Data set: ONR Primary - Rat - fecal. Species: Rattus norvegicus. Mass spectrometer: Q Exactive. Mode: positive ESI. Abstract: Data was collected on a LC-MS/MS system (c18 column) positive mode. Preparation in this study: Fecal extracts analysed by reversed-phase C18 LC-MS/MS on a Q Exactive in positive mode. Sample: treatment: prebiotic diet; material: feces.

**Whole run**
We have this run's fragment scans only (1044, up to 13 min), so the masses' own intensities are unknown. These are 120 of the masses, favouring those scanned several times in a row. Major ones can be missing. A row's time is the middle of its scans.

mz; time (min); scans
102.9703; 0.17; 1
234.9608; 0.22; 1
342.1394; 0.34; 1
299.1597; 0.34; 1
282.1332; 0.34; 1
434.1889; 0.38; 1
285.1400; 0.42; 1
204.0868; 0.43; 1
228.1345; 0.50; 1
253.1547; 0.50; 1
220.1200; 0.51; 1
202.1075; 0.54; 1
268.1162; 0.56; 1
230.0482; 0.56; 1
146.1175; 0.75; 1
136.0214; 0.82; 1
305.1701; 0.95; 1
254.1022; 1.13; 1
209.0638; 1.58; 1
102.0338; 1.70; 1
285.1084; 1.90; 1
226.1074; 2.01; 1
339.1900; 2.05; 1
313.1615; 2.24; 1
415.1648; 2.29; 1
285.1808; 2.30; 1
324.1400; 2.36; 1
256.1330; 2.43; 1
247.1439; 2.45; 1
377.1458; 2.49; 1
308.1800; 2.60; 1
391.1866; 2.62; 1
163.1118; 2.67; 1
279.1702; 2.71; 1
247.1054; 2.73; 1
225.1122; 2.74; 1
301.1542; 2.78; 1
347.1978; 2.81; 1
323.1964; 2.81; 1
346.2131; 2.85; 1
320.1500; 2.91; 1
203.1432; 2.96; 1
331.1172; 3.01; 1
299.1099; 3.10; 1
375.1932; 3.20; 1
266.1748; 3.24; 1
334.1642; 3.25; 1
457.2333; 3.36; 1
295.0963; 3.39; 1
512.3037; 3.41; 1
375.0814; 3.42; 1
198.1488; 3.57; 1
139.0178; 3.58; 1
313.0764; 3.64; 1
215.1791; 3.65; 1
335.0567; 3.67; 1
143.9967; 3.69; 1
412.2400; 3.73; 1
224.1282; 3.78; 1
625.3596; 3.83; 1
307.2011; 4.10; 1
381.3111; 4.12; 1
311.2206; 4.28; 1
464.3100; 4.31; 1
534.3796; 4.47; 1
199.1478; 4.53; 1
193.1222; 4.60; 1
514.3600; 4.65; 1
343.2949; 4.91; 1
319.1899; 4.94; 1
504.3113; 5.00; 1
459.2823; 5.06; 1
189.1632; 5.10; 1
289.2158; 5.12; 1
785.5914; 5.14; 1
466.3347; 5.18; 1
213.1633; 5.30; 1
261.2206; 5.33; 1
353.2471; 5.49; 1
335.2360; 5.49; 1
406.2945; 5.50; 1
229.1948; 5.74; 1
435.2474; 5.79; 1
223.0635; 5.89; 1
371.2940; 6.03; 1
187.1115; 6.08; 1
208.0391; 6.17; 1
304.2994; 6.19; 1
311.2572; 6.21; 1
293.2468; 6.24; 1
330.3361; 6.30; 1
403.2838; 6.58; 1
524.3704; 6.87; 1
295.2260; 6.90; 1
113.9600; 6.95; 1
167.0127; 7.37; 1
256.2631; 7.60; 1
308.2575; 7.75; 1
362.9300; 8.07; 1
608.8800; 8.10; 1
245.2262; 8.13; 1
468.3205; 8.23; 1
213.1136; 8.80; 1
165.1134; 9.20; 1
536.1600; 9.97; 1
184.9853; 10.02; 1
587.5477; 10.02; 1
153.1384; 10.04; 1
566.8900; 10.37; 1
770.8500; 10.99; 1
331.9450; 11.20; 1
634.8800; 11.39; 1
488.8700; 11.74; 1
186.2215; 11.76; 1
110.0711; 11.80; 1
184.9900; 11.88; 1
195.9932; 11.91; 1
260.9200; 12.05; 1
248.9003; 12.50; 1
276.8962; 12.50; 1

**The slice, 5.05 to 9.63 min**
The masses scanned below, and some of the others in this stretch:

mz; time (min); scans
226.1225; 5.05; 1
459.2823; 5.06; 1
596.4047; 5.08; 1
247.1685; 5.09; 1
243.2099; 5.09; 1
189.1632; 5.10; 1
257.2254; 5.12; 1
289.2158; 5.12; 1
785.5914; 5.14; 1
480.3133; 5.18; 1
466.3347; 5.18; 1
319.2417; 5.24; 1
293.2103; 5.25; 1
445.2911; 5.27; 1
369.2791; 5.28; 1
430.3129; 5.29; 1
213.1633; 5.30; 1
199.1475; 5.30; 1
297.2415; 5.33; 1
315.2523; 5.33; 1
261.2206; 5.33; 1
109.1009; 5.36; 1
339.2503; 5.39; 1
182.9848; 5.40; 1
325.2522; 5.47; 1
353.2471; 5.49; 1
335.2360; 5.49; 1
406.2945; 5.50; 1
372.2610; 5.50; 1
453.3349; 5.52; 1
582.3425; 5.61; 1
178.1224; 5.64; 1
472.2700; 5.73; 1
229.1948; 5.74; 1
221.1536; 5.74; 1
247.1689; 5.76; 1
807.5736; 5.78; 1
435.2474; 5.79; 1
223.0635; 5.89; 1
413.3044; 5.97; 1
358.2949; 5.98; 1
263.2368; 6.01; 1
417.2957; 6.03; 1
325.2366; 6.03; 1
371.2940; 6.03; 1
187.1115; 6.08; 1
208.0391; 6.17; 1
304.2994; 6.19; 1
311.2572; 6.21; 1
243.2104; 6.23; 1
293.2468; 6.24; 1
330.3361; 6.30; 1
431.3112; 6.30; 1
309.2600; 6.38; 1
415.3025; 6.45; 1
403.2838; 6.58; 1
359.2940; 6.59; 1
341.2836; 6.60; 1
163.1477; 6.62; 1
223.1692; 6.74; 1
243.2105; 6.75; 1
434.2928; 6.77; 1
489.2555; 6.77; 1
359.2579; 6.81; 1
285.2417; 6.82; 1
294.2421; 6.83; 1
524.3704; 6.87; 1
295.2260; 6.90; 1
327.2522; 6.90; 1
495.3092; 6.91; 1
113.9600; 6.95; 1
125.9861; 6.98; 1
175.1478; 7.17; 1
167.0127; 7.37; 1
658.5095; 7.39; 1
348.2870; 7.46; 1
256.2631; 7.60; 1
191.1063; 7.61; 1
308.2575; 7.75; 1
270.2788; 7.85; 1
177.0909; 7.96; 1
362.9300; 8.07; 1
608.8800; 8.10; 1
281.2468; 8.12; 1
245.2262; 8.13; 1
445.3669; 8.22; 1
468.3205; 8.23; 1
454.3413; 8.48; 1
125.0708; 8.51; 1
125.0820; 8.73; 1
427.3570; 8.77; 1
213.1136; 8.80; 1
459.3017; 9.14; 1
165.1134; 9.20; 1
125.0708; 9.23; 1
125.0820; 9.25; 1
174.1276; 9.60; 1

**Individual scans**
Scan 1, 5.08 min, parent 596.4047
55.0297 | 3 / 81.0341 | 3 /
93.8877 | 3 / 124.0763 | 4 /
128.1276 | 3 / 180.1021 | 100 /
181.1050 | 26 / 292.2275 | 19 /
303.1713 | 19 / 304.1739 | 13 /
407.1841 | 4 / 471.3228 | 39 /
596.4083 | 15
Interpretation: Formula candidates: C35H54N3O5+ 0.17.

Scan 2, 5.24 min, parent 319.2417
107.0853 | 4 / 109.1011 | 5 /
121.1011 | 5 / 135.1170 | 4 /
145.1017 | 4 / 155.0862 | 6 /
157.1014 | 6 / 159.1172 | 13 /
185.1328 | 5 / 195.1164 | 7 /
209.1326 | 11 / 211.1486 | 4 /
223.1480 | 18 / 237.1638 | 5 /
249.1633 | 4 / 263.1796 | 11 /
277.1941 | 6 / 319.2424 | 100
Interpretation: Best ion formula, uncertain: C24H31+. Confidence 0.77.
Fragment ions:
m/z 319.2424 C24H31+ (precursor)
m/z 277.1941 C21H25+ loss of C3H6
m/z 263.1796 C20H23+ loss of C4H8
m/z 249.1633 C19H21+ loss of C5H10
m/z 237.1638 C18H21+ loss of C6H10
m/z 223.1480 C17H19+ loss of C7H12
m/z 211.1486 C16H19+ loss of C8H12
m/z 209.1326 C16H17+ loss of C8H14
m/z 195.1164 C15H15+ loss of C9H16
m/z 185.1328 C14H17+ loss of C10H14
m/z 159.1172 C12H15+ loss of C12H16
m/z 157.1014 C12H13+ loss of C12H18
m/z 155.0862 C12H11+ loss of C12H20
m/z 145.1017 C11H13+ loss of C13H18
m/z 135.1170 C10H15+ loss of C14H16
m/z 121.1011 C9H13+ loss of C15H18
m/z 109.1011 C8H13+
m/z 107.0853 C8H11+

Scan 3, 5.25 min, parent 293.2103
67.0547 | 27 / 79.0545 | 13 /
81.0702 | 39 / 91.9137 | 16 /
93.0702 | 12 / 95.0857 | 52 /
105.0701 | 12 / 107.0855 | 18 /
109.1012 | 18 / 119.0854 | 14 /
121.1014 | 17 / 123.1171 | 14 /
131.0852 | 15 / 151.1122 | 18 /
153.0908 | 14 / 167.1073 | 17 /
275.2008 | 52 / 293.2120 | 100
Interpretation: Level 3: related to the [M+H-2H2O]+ ion of 8-hydroxy-8-(3-octyloxiran-2-yl)octanoic acid, CCCCCCCCC1OC1C(O)CCCCCCC(=O)O, with +O -H2 (+13.9793 Da). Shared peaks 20, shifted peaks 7. Ion formula C18H29O3+. Treat the relationship as a lead only.
Fragment ions:
m/z 293.2120 C18H29O3+ (precursor)
m/z 275.2008 C18H27O2+ loss of H2O
m/z 167.1073 C10H15O2+ loss of C8H14O
m/z 151.1122 C10H15O+ loss of C8H14O2
m/z 131.0852 C10H11+ loss of C8H18O3
m/z 123.1171 C9H15+ loss of C9H14O3
m/z 121.1014 C9H13+ loss of C9H16O3
m/z 119.0854 C9H11+ loss of C9H18O3
m/z 109.1012 C8H13+ loss of C10H16O3
m/z 107.0855 C8H11+ loss of C10H18O3
m/z 105.0701 C8H9+ loss of C10H20O3
m/z 95.0857 C7H11+ loss of C11H18O3
m/z 93.0702 C7H9+
m/z 81.0702 C6H9+
m/z 79.0545 C6H7+
m/z 67.0547 C5H7+

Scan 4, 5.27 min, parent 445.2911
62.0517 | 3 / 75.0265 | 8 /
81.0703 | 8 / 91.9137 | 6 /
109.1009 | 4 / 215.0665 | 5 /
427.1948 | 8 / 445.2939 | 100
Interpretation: Best ion formula, uncertain: C25H42NaO5+.

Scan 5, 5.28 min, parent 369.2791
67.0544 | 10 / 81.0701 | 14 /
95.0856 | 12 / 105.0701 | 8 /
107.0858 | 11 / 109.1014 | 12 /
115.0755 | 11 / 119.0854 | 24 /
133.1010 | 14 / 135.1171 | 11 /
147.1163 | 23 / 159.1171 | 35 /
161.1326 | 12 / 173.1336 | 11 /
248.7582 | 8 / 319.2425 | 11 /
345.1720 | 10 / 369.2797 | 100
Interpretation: Ion C25H37O2+, likely [M+H-2H2O]+ of C25H40O4; structure open. Confidence 0.82.
Fragment ions:
m/z 369.2797 C25H37O2+ (precursor)
m/z 319.2425 C24H31+
m/z 161.1326 C12H17+
m/z 159.1171 C12H15+
m/z 147.1163 C11H15+
m/z 135.1171 C10H15+
m/z 133.1010 C10H13+
m/z 119.0854 C9H11+
m/z 115.0755 C6H11O2+
m/z 109.1014 C8H13+
m/z 107.0858 C8H11+
m/z 105.0701 C8H9+
m/z 95.0856 C7H11+
m/z 81.0701 C6H9+
m/z 67.0544 C5H7+

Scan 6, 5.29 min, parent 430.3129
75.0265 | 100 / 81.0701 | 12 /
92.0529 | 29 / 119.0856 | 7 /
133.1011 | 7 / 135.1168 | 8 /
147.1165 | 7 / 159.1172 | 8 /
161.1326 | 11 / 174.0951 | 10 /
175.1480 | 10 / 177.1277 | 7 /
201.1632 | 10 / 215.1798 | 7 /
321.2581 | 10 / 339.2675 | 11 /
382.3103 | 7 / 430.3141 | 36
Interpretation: Ion C27H44NOS+, likely [M+H-2H2O]+ of C27H47NO3S; structure open. A better scan would help confirm this. Confidence 0.76.
Possible structures for C27H47NO3S [M+H-2H2O]+ (probability):
CSCCNC(=O)CCC(C)C1CCC2C3C(O)CC4CC(O)CCC4(C)C3CCC12C 17%
CSCCNC(=O)CCC(C)C1CCC2C3CC(O)C4CC(O)CCC4(C)C3CCC12C (in silico) 8%
CSCCNC(=O)CCC(C)C1CCC2C3CCC4CC(O)CCC4(C)C3CC(O)C12C 3%
none of these 72%
Fragment ions:
m/z 430.3141 C27H44NOS+ (precursor)
m/z 382.3103 C26H40NO+ loss of CH4S
m/z 339.2675 C24H35O+ loss of C3H9NS
m/z 321.2581 C24H33+
m/z 215.1798 C16H23+
m/z 201.1632 C15H21+
m/z 177.1277 C12H17O+
m/z 175.1480 C13H19+
m/z 174.0951 C8H16NOS+
m/z 161.1326 C12H17+
m/z 159.1172 C12H15+
m/z 147.1165 C11H15+
m/z 135.1168 C10H15+
m/z 133.1011 C10H13+
m/z 119.0856 C9H11+
m/z 92.0529 C3H10NS+
m/z 81.0701 C6H9+
m/z 75.0265 C3H7S+

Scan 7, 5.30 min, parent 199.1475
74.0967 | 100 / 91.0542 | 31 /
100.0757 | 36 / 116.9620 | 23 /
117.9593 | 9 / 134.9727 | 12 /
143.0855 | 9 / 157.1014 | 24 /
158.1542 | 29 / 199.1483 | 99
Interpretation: Best ion formula, uncertain: C15H19+. Some main peaks are unassigned, so the spectrum may be mixed.

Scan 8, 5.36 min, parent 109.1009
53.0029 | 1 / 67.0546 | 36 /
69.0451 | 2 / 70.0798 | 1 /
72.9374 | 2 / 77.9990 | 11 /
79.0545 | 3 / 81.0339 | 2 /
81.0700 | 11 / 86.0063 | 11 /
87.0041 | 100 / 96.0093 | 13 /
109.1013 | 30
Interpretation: Composition C8H13+; not identified further. A better scan would help confirm this. Some main peaks are unassigned, so the spectrum may be mixed.

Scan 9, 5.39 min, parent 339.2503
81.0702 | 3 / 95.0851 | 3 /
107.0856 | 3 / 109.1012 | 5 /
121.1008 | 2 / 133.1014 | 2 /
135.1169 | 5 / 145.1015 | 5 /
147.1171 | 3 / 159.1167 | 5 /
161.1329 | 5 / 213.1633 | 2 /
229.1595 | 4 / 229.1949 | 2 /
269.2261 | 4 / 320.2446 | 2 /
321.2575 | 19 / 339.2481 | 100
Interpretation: Small ions: 135.1169 C10H15+, 133.1014 C10H13+, 121.1008 C9H13+, 109.1012 C8H13+, 107.0856 C8H11+, 95.0851 C7H11+, 81.0702 C6H9+.

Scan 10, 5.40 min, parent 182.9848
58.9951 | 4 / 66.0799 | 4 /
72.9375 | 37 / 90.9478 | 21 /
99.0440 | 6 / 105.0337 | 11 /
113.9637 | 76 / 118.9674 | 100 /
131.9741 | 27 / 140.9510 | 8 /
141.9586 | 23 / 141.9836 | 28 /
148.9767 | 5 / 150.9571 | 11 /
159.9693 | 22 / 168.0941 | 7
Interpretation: Likely inorganic or metal-containing ion. Confidence 0.80.

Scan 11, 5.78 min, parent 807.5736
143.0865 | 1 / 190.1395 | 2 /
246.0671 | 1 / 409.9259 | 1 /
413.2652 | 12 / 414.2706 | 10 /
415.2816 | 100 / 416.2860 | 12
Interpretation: Composition C48H80NaO8+; not identified further. Confidence 1.00.
Fragment ions:
m/z 415.2816 C24H40NaO4+
m/z 413.2652 C24H38NaO4+

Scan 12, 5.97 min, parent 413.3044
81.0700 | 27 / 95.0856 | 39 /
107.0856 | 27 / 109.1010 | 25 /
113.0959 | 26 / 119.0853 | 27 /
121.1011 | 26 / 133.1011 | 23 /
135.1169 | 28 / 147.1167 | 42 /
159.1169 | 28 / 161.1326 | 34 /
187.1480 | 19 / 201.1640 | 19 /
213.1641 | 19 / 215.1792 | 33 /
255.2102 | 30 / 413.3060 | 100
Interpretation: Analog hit: a known compound | CC(CCC(O)C(C)C(=O)O)C1CCC2C3C(O)CC4CC(O)CCC4(C)C3CCC12C | [M+H-2H2O]+ | delta -2.0157 | -H2. 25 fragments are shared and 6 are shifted. Ion formula C27H41O3+. The formula is firmer than the structure.
Fragment ions:
m/z 413.3060 C27H41O3+ (precursor)
m/z 255.2102 C19H27+ loss of C8H14O3
m/z 215.1792 C16H23+ loss of C11H18O3
m/z 213.1641 C16H21+
m/z 201.1640 C15H21+
m/z 187.1480 C14H19+
m/z 161.1326 C12H17+
m/z 159.1169 C12H15+
m/z 147.1167 C11H15+
m/z 135.1169 C10H15+
m/z 133.1011 C10H13+
m/z 121.1011 C9H13+
m/z 119.0853 C9H11+
m/z 109.1010 C8H13+
m/z 107.0856 C8H11+
m/z 95.0856 C7H11+

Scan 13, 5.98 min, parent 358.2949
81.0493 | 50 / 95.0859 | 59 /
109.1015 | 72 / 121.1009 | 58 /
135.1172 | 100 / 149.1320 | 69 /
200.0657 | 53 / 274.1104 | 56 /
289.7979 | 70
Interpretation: Composition C20H40NO4+; not identified further. Confidence 0.92.
Fragment ions:
m/z 149.1320 C11H17+
m/z 135.1172 C10H15+
m/z 121.1009 C9H13+
m/z 109.1015 C8H13+
m/z 95.0859 C7H11+

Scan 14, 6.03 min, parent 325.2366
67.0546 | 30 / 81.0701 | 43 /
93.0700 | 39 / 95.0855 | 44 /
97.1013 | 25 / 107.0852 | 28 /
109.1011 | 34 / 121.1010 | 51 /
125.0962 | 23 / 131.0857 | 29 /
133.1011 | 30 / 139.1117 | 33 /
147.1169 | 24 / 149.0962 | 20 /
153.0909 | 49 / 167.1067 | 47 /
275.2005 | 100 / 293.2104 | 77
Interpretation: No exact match. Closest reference: FA 18:2;O3 ([M+H-H2O]+ 311.2217), shifted by +14.0157 (+CH2). 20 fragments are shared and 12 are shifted. Ion formula C19H33O4+. The link is tentative.
Fragment ions:
m/z 293.2104 C18H29O3+ loss of CH4O
m/z 275.2005 C18H27O2+
m/z 149.0962 C10H13O+ loss of C9H20O3
m/z 147.1169 C11H15+ loss of C8H18O4
m/z 139.1117 C9H15O+ loss of C10H18O3
m/z 133.1011 C10H13+ loss of C9H20O4
m/z 131.0857 C10H11+
m/z 125.0962 C8H13O+
m/z 121.1010 C9H13+
m/z 109.1011 C8H13+
m/z 107.0852 C8H11+
m/z 97.1013 C7H13+
m/z 95.0855 C7H11+
m/z 93.0700 C7H9+
m/z 81.0701 C6H9+
m/z 67.0546 C5H7+

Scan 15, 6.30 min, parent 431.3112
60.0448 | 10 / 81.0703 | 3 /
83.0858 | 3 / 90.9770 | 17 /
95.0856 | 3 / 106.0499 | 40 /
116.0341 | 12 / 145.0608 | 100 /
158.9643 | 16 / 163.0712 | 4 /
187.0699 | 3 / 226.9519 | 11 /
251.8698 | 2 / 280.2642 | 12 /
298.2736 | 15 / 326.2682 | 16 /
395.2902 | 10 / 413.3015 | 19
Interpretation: Ion C22H43N2O6+, likely [M+H]+ of C22H42N2O6; structure open. Confidence 1.00. Likely class: Carboxylic acids and derivatives.
Fragment ions:
m/z 413.3015 C22H41N2O5+ loss of H2O
m/z 395.2902 C22H39N2O4+ loss of 2 H2O
m/z 326.2682 C19H36NO3+ loss of C3H7NO3
m/z 298.2736 C18H36NO2+ loss of C4H7NO4
m/z 280.2642 C18H34NO+ loss of C4H9NO5
m/z 163.0712 C5H11N2O4+
m/z 145.0608 C5H9N2O3+
m/z 116.0341 C4H6NO3+
m/z 106.0499 C3H8NO3+
m/z 60.0448 C2H6NO+

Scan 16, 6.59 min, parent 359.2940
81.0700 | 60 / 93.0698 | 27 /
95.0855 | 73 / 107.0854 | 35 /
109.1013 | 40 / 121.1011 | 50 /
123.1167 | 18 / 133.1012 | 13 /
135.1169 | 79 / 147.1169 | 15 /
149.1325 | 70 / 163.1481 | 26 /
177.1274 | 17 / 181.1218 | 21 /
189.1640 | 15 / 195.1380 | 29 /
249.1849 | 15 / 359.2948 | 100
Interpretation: Neutral formula C24H40O3 ([M+H-H2O]+); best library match Lithocholic acid, SMILES CC(CCC(=O)O)C1CCC2C3CCC4CC(O)CCC4(C)C3CCC12C.
Fragment ions:
m/z 359.2948 C24H39O2+ (precursor)
m/z 249.1849 C16H25O2+ loss of C8H14
m/z 195.1380 C12H19O2+ loss of C12H20
m/z 189.1640 C14H21+ loss of C10H18O2
m/z 181.1218 C11H17O2+ loss of C13H22
m/z 177.1274 C12H17O+ loss of C12H22O
m/z 163.1481 C12H19+ loss of C12H20O2
m/z 149.1325 C11H17+
m/z 147.1169 C11H15+
m/z 135.1169 C10H15+
m/z 133.1012 C10H13+
m/z 123.1167 C9H15+
m/z 121.1011 C9H13+
m/z 109.1013 C8H13+
m/z 107.0854 C8H11+
m/z 95.0855 C7H11+
m/z 93.0698 C7H9+
m/z 81.0700 C6H9+

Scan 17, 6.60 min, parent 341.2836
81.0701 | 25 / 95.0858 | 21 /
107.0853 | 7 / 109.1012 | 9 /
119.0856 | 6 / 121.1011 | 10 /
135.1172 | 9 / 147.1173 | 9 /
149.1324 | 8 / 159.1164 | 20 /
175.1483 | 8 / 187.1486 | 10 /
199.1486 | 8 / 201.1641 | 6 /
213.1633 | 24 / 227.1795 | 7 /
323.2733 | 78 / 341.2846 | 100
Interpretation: Appears at about the same time as scan 16, and together they fit one molecule, C24H40O3, as [M+H-H2O]+ there and [M+H-2H2O]+ here. The ion is then C24H37O+.
Fragment ions:
m/z 341.2846 C24H37O+ (precursor)
m/z 323.2733 C24H35+ loss of H2O
m/z 227.1795 C17H23+ loss of C7H14O
m/z 213.1633 C16H21+ loss of C8H16O
m/z 201.1641 C15H21+ loss of C9H16O
m/z 199.1486 C15H19+ loss of C9H18O
m/z 187.1486 C14H19+ loss of C10H18O
m/z 175.1483 C13H19+ loss of C11H18O
m/z 159.1164 C12H15+ loss of C12H22O
m/z 149.1324 C11H17+ loss of C13H20O
m/z 147.1173 C11H15+ loss of C13H22O
m/z 135.1172 C10H15+
m/z 121.1011 C9H13+
m/z 119.0856 C9H11+
m/z 109.1012 C8H13+
m/z 107.0853 C8H11+
m/z 95.0858 C7H11+
m/z 81.0701 C6H9+

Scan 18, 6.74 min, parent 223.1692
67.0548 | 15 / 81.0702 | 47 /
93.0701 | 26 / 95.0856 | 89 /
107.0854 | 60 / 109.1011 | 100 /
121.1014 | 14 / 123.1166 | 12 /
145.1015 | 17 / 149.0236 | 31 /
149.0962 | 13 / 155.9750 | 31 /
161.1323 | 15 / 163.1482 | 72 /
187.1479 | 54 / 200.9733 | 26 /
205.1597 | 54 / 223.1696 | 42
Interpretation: Composition C14H23O2+; not identified further. Confidence 1.00.
Possible structures for C14H22O2 [M+H]+ (probability):
CC12CCC3CCCCC3(C)C1CC(=O)O2 12%
13-ethyl-1-oxacyclotrideca-6,9-dien-2-one, CCC1CCC=CCC=CCCCC(=O)O1 6%
2,6,6-trimethyl-8-oxatricyclo[5.4.1.01,5]dodecan-9-one, CC1CCC2C(C)(C)C3CC12CCC(=O)O3 5%
none of these 77%
Fragment ions:
m/z 223.1696 C14H23O2+ (precursor)
m/z 205.1597 C14H21O+ loss of H2O
m/z 187.1479 C14H19+ loss of 2 H2O
m/z 163.1482 C12H19+ loss of C2H4O2
m/z 161.1323 C12H17+ loss of C2H6O2
m/z 149.0962 C10H13O+ loss of C4H10O
m/z 145.1015 C11H13+
m/z 123.1166 C9H15+ loss of C5H8O2
m/z 121.1014 C9H13+ loss of C5H10O2
m/z 109.1011 C8H13+ loss of C6H10O2
m/z 107.0854 C8H11+ loss of C6H12O2
m/z 95.0856 C7H11+ loss of C7H12O2
m/z 93.0701 C7H9+ loss of C7H14O2
m/z 81.0702 C6H9+ loss of C8H14O2
m/z 67.0548 C5H7+ loss of C9H16O2

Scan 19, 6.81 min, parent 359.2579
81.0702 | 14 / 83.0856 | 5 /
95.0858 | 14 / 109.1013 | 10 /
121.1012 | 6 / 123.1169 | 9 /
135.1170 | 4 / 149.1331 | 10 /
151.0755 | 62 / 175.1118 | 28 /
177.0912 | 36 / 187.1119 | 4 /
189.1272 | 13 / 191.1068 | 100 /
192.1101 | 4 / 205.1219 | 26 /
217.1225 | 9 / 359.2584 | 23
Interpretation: Composition C23H35O3+; not identified further. Confidence 1.00.
Fragment ions:
m/z 359.2584 C23H35O3+ (precursor)
m/z 217.1225 C14H17O2+ loss of C9H18O
m/z 205.1219 C13H17O2+ loss of C10H18O
m/z 191.1068 C12H15O2+ loss of C11H20O
m/z 189.1272 C13H17O+ loss of C10H18O2
m/z 187.1119 C13H15O+ loss of C10H20O2
m/z 177.0912 C11H13O2+ loss of C12H22O
m/z 175.1118 C12H15O+ loss of C11H20O2
m/z 151.0755 C9H11O2+
m/z 149.1331 C11H17+
m/z 123.1169 C9H15+
m/z 121.1012 C9H13+
m/z 109.1013 C8H13+
m/z 95.0858 C7H11+
m/z 83.0856 C6H11+
m/z 81.0702 C6H9+

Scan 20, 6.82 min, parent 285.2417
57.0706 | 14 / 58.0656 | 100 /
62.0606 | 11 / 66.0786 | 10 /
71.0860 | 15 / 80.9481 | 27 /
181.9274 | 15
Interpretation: Best ion formula, uncertain: C17H33O3+. Another ion of the same compound would help confirm this. Some main peaks are unassigned, so the spectrum may be mixed.

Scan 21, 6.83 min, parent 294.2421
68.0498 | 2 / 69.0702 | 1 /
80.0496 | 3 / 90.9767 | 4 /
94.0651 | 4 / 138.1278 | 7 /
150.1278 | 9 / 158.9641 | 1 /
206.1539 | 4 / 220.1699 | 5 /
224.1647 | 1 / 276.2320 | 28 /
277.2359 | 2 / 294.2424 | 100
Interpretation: Ion C18H32NO2+, likely [M+H]+ of C18H31NO2; structure open. Confidence 0.97.
Fragment ions:
m/z 294.2424 C18H32NO2+ (precursor)
m/z 276.2320 C18H30NO+ loss of H2O
m/z 224.1647 C13H22NO2+ loss of C5H10
m/z 220.1699 C14H22NO+ loss of C4H10O
m/z 206.1539 C13H20NO+ loss of C5H12O
m/z 150.1278 C10H16N+ loss of C8H16O2
m/z 138.1278 C9H16N+ loss of C9H16O2
m/z 94.0651 C6H8N+
m/z 80.0496 C5H6N+
m/z 68.0498 C4H6N+

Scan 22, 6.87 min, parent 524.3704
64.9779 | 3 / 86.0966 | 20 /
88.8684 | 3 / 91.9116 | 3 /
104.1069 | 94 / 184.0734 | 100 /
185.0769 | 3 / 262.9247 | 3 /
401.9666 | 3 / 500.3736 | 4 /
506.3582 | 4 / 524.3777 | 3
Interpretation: lysophosphatidylcholine; LPC 18:0; C26H54NO7P; [M+H]+. The spectrum gives chain length, not branching or attachment site.
Fragment ions:
m/z 506.3582 C26H53NO6P+ loss of H2O
m/z 184.0734 C5H15NO4P+
m/z 104.1069 C5H14NO+
m/z 86.0966 C5H12N+

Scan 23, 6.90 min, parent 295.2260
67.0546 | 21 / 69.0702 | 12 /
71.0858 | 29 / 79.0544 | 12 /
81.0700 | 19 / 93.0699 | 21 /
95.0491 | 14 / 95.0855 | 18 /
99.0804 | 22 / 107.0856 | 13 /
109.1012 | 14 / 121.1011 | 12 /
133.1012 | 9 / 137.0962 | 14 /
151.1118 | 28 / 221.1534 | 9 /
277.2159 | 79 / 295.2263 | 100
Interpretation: Composition C18H31O3+; not identified further. Confidence 1.00.
Fragment ions:
m/z 295.2263 C18H31O3+ (precursor)
m/z 277.2159 C18H29O2+ loss of H2O
m/z 221.1534 C14H21O2+ loss of C4H10O
m/z 151.1118 C10H15O+ loss of C8H16O2
m/z 137.0962 C9H13O+ loss of C9H18O2
m/z 133.1012 C10H13+ loss of C8H18O3
m/z 121.1011 C9H13+ loss of C9H18O3
m/z 109.1012 C8H13+ loss of C10H18O3
m/z 107.0856 C8H11+ loss of C10H20O3
m/z 99.0804 C6H11O+ loss of C12H20O2
m/z 95.0855 C7H11+
m/z 95.0491 C6H7O+
m/z 93.0699 C7H9+
m/z 81.0700 C6H9+
m/z 79.0544 C6H7+
m/z 71.0858 C5H11+
m/z 69.0702 C5H9+
m/z 67.0546 C5H7+

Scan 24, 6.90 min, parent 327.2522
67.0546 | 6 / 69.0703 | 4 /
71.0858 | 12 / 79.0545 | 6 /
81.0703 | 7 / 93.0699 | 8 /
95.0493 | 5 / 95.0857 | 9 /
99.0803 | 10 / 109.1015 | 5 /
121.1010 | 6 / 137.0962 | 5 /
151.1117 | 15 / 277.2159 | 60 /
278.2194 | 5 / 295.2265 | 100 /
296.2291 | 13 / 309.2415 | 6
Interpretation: Ion C19H35O4+, likely [M+H]+ of C19H34O4; structure open. Confidence 0.98.
Fragment ions:
m/z 309.2415 C19H33O3+ loss of H2O
m/z 295.2265 C18H31O3+ loss of CH4O
m/z 277.2159 C18H29O2+
m/z 151.1117 C10H15O+ loss of C9H20O3
m/z 137.0962 C9H13O+ loss of C10H22O3
m/z 121.1010 C9H13+
m/z 109.1015 C8H13+
m/z 99.0803 C6H11O+
m/z 95.0857 C7H11+
m/z 95.0493 C6H7O+
m/z 93.0699 C7H9+
m/z 81.0703 C6H9+
m/z 79.0545 C6H7+
m/z 71.0858 C5H11+
m/z 69.0703 C5H9+
m/z 67.0546 C5H7+

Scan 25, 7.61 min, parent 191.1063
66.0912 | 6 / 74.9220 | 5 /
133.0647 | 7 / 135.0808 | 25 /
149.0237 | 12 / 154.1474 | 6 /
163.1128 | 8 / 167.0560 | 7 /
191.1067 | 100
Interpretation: Composition C12H15O2+; not identified further. Confidence 0.99.
Fragment ions:
m/z 191.1067 C12H15O2+ (precursor)
m/z 163.1128 C11H15O+ loss of CO
m/z 135.0808 C9H11O+ loss of C3H4O
m/z 133.0647 C9H9O+ loss of C3H6O

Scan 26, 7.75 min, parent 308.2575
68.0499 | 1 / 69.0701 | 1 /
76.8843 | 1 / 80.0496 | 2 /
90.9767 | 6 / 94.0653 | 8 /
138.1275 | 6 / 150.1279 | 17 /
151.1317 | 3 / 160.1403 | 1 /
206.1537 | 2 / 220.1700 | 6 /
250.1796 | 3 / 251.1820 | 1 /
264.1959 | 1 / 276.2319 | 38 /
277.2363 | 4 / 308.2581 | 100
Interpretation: Ion C19H34NO2+, likely [M+H]+ of C19H33NO2; structure open. Confidence 0.96.
Possible structures for C19H33NO2 [M+H]+ (probability):
methyl 9-(5-pentyl-1H-pyrrol-2-yl)nonanoate, CCCCCc1ccc(CCCCCCCCC(=O)OC)[nH]1 35%
CCCCCc1cc(CCCCCCCCC(=O)OC)c[nH]1 (in silico) 3%
none of these 62%
Fragment ions:
m/z 308.2581 C19H34NO2+ (precursor)
m/z 276.2319 C18H30NO+ loss of CH4O
m/z 250.1796 C15H24NO2+ loss of C4H10
m/z 220.1700 C14H22NO+ loss of C5H12O
m/z 206.1537 C13H20NO+ loss of C6H14O
m/z 150.1279 C10H16N+ loss of C9H18O2
m/z 138.1275 C9H16N+ loss of C10H18O2
m/z 94.0653 C6H8N+
m/z 80.0496 C5H6N+

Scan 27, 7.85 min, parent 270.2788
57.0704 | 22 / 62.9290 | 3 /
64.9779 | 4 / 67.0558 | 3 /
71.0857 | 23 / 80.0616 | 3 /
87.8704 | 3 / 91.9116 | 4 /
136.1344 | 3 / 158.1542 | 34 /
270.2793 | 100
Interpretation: Ion C17H36NO+, likely [M+H]+ of C17H35NO; structure open. Confidence 0.96.
Possible structures for C17H35NO [M+H]+ (probability):
N,N-bis(2-ethylhexyl)formamide, CCCCC(CC)CN(C=O)CC(CC)CCCC 28%
N,N-dioctylformamide, CCCCCCCCN(C=O)CCCCCCCC 6%
N-octylnonanamide, CCCCCCCCNC(=O)CCCCCCCC 4%
none of these 62%
Fragment ions:
m/z 270.2793 C17H36NO+ (precursor)
m/z 158.1542 C9H20NO+ loss of C8H16
m/z 71.0857 C5H11+ loss of C12H25NO
m/z 57.0704 C4H9+

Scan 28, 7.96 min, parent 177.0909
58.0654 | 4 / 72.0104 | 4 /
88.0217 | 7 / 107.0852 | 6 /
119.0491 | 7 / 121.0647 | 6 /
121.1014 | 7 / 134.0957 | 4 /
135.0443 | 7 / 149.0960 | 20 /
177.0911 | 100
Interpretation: Composition C11H13O2+; not identified further. Confidence 1.00.
Fragment ions:
m/z 177.0911 C11H13O2+ (precursor)
m/z 149.0960 C10H13O+ loss of CO
m/z 135.0443 C8H7O2+ loss of C3H6
m/z 121.1014 C9H13+ loss of C2O2
m/z 121.0647 C8H9O+ loss of C3H4O
m/z 119.0491 C8H7O+ loss of C3H6O
m/z 107.0852 C8H11+ loss of C3H2O2

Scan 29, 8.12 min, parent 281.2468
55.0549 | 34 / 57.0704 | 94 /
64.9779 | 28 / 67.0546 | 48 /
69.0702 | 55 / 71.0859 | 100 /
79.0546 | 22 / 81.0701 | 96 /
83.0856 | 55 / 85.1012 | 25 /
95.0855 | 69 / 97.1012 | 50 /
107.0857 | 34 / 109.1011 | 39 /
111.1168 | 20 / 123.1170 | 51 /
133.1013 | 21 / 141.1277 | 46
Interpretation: Composition C18H33O2+; not identified further. Confidence 1.00.
Fragment ions:
m/z 141.1277 C9H17O+ loss of C9H16O
m/z 133.1013 C10H13+
m/z 123.1170 C9H15+ loss of C9H18O2
m/z 111.1168 C8H15+ loss of C10H18O2
m/z 109.1011 C8H13+ loss of C10H20O2
m/z 107.0857 C8H11+ loss of C10H22O2
m/z 97.1012 C7H13+ loss of C11H20O2
m/z 95.0855 C7H11+ loss of C11H22O2
m/z 85.1012 C6H13+ loss of C12H20O2
m/z 83.0856 C6H11+ loss of C12H22O2
m/z 81.0701 C6H9+
m/z 79.0546 C6H7+
m/z 71.0859 C5H11+
m/z 69.0702 C5H9+
m/z 67.0546 C5H7+
m/z 57.0704 C4H9+
m/z 55.0549 C4H7+

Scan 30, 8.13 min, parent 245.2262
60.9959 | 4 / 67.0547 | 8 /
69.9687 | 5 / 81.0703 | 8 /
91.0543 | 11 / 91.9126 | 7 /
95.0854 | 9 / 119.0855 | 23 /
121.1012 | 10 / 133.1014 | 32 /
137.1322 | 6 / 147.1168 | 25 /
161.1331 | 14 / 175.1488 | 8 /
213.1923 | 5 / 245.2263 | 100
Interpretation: Composition C18H29+; not identified further. Confidence 1.00.
Fragment ions:
m/z 245.2263 C18H29+ (precursor)
m/z 175.1488 C13H19+ loss of C5H10
m/z 161.1331 C12H17+ loss of C6H12
m/z 147.1168 C11H15+ loss of C7H14
m/z 137.1322 C10H17+ loss of C8H12
m/z 133.1014 C10H13+ loss of C8H16
m/z 121.1012 C9H13+ loss of C9H16
m/z 119.0855 C9H11+ loss of C9H18
m/z 95.0854 C7H11+ loss of C11H18
m/z 91.0543 C7H7+ loss of C11H22
m/z 81.0703 C6H9+ loss of C12H20
m/z 67.0547 C5H7+ loss of C13H22

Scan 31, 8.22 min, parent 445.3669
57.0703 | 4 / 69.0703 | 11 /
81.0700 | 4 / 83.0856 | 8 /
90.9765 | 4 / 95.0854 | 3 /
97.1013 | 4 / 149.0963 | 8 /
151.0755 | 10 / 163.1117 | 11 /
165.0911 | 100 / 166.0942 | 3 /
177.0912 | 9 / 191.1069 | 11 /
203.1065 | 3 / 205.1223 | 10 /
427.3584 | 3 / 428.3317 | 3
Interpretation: Composition C29H49O3+; not identified further. Confidence 1.00.
Fragment ions:
m/z 205.1223 C13H17O2+
m/z 191.1069 C12H15O2+
m/z 177.0912 C11H13O2+
m/z 165.0911 C10H13O2+
m/z 163.1117 C11H15O+
m/z 151.0755 C9H11O2+
m/z 149.0963 C10H13O+
m/z 97.1013 C7H13+
m/z 83.0856 C6H11+
m/z 69.0703 C5H9+

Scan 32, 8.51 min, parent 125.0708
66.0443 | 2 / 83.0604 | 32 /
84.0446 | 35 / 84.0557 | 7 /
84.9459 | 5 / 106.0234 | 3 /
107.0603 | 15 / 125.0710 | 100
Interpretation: Composition C6H9N2O+; not identified further. Confidence 1.00.
Fragment ions:
m/z 125.0710 C6H9N2O+ (precursor)
m/z 107.0603 C6H7N2+ loss of H2O
m/z 84.0446 C4H6NO+ loss of C2H3N
m/z 83.0604 C4H7N2+ loss of C2H2O

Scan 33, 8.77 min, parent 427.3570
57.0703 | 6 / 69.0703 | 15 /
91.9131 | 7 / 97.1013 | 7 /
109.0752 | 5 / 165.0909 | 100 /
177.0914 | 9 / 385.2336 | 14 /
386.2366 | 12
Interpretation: Composition C29H47O2+; not identified further. Confidence 1.00.
Possible structures for C29H46O2 [M+H]+ (probability):
CC(C)=CCCC(C)=CCCC(C)CCCC1(C)CCc2c(C)c(O)c(C)c(C)c2O1 30%
CC(C)=CCCC(C)=CCCC(C)=CCCC(C)CCc1c(C)c(O)c(C)c(C)c1O 6%
none of these 64%
Fragment ions:
m/z 177.0914 C11H13O2+
m/z 165.0909 C10H13O2+
m/z 97.1013 C7H13+
m/z 69.0703 C5H9+
m/z 57.0703 C4H9+

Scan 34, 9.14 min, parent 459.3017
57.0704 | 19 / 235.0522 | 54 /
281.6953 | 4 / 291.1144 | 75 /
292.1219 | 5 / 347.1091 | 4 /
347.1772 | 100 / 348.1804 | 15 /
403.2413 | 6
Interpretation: Ion C28H44O3P+, likely [M+H]+ of C28H43O3P; structure open. Confidence 0.91.
Possible structures for C28H43O3P [M+H]+ (probability):
bis(2,4-ditert-butylphenyl) hydrogen phosphite, CC(C)(C)c1ccc(OP(O)Oc2ccc(C(C)(C)C)cc2C(C)(C)C)c(C(C)(C)C)c1 49%
bis(3,5-ditert-butylphenyl) hydrogen phosphite, CC(C)(C)c1cc(OP(O)Oc2cc(C(C)(C)C)cc(C(C)(C)C)c2)cc(C(C)(C)C)c1 3%
bis(3,4-ditert-butylphenyl) hydrogen phosphite, CC(C)(C)c1ccc(OP(O)Oc2ccc(C(C)(C)C)c(C(C)(C)C)c2)cc1C(C)(C)C 3%
none of these 45%
Fragment ions:
m/z 403.2413 C24H36O3P+ loss of C4H8
m/z 347.1772 C20H28O3P+ loss of C8H16
m/z 291.1144 C16H20O3P+ loss of C12H24
m/z 235.0522 C12H12O3P+
m/z 57.0704 C4H9+

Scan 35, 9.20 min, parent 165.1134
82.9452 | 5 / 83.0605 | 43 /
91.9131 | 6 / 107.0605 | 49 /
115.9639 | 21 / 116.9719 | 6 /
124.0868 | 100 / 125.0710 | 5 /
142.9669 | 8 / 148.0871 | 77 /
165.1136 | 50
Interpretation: Composition C8H13N4+; not identified further. Confidence 1.00.
Fragment ions:
m/z 165.1136 C8H13N4+ (precursor)
m/z 148.0871 C8H10N3+ loss of NH3
m/z 124.0868 C6H10N3+ loss of C2H3N
m/z 107.0605 C6H7N2+ loss of C2H6N2
m/z 83.0605 C4H7N2+ loss of C4H6N2

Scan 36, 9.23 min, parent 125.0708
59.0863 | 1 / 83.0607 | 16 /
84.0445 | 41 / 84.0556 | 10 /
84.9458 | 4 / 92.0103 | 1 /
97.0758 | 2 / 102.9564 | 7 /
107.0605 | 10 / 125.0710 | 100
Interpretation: Composition C6H9N2O+; not identified further. Confidence 1.00.
Fragment ions:
m/z 125.0710 C6H9N2O+ (precursor)
m/z 107.0605 C6H7N2+ loss of H2O
m/z 97.0758 C5H9N2+ loss of CO
m/z 84.0445 C4H6NO+ loss of C2H3N
m/z 83.0607 C4H7N2+ loss of C2H2O

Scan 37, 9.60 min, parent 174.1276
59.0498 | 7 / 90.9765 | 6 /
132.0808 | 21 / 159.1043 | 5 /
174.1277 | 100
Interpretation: Ion C12H16N+, likely [M+H]+ of C12H15N; structure open. Confidence 0.92.
Possible structures for C12H17NO [M+H-H2O]+ (probability):
Pentedrone, CCCC(NC)C(=O)c1ccccc1 10%
none of these 90%
Fragment ions:
m/z 174.1277 C12H16N+ (precursor)
m/z 159.1043 C11H13N+•
m/z 132.0808 C9H10N+ loss of C3H6

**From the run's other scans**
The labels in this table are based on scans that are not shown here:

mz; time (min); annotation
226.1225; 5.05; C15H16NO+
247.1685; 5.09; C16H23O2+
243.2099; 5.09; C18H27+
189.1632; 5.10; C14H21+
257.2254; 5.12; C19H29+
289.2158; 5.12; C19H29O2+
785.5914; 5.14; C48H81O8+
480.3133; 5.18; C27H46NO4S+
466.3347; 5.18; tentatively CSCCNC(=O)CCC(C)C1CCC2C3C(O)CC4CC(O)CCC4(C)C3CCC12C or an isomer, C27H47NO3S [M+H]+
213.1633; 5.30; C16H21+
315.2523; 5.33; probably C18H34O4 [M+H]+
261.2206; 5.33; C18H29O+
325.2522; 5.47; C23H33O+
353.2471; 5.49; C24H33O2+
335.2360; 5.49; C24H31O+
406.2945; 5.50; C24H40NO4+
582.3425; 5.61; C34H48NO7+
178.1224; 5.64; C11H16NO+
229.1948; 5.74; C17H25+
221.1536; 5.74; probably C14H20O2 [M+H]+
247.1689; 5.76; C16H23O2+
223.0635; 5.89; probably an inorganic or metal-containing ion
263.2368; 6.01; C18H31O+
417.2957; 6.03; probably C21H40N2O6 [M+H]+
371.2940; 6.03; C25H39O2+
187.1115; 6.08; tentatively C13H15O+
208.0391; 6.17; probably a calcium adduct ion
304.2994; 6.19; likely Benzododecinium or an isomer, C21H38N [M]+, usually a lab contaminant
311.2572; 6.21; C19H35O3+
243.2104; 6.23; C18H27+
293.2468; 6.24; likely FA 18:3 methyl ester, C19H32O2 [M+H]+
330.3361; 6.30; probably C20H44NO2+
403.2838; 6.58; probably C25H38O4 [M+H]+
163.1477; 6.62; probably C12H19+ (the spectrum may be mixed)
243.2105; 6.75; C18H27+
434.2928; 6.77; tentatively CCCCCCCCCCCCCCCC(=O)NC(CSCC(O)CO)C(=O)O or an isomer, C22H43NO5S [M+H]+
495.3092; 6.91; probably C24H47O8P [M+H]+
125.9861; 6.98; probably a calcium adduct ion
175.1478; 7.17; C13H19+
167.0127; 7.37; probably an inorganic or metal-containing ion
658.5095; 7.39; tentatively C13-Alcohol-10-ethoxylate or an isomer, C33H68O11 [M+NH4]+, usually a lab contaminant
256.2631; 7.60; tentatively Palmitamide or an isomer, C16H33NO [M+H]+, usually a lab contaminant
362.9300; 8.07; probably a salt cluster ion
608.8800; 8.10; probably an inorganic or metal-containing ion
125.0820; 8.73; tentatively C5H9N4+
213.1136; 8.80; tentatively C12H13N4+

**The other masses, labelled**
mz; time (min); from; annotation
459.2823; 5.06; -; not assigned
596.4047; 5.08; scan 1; not assigned
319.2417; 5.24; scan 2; tentatively C24H31+
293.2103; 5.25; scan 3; C18H29O3+
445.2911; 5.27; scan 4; tentatively C25H42NaO5+
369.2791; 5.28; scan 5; probably C25H40O4 [M+H-2H2O]+
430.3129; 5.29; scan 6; probably C27H47NO3S [M+H-2H2O]+
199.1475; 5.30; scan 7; tentatively C15H19+ (the spectrum may be mixed)
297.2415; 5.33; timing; probably [M+H-H2O]+ of the molecule that gives 315.2523 (C18H34O4)
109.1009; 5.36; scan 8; probably C8H13+ (the spectrum may be mixed)
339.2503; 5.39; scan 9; not assigned
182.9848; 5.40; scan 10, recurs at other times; probably an inorganic or metal-containing ion (perhaps background, or a peak's tail)
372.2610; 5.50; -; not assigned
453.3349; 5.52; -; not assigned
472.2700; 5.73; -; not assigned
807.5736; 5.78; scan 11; C48H80NaO8+
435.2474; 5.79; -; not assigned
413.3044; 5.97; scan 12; C27H41O3+
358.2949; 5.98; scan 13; C20H40NO4+
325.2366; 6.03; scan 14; C19H33O4+
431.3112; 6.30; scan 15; probably C22H42N2O6 [M+H]+
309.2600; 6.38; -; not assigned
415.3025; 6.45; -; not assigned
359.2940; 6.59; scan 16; putatively Lithocholic acid, C24H40O3 [M+H-H2O]+
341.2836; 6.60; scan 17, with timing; probably [M+H-2H2O]+ of the molecule that gives 359.2940 (putatively Lithocholic acid)
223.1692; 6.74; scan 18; C14H23O2+
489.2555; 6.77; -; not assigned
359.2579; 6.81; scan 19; C23H35O3+
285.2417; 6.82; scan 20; tentatively C17H33O3+ (the spectrum may be mixed)
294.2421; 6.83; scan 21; probably C18H31NO2 [M+H]+
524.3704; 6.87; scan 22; LPC 18:0, C26H54NO7P [M+H]+
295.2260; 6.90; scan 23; C18H31O3+
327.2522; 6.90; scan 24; probably C19H34O4 [M+H]+
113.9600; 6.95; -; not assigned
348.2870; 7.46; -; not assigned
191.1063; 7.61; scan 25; C12H15O2+
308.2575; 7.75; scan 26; probably C19H33NO2 [M+H]+
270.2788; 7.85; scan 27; probably C17H35NO [M+H]+
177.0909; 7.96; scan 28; C11H13O2+
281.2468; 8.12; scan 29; C18H33O2+
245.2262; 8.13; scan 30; C18H29+
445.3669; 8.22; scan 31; C29H49O3+
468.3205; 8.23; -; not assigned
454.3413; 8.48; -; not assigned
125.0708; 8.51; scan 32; C6H9N2O+
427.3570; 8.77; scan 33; C29H47O2+
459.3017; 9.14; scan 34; probably C28H43O3P [M+H]+
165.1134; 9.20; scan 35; C8H13N4+
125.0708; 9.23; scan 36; C6H9N2O+
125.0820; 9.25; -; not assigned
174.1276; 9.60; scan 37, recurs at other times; probably C12H15N [M+H]+ (perhaps background, or a peak's tail)

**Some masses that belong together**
- At 5.33 min, 2 masses probably come from one molecule, C18H34O4: 315.2523 [M+H]+ and 297.2415 [M+H-H2O]+.
- At 6.59 min, 2 masses probably come from one molecule, putatively Lithocholic acid (C24H40O3): 359.2940 [M+H-H2O]+ and 341.2836 [M+H-2H2O]+.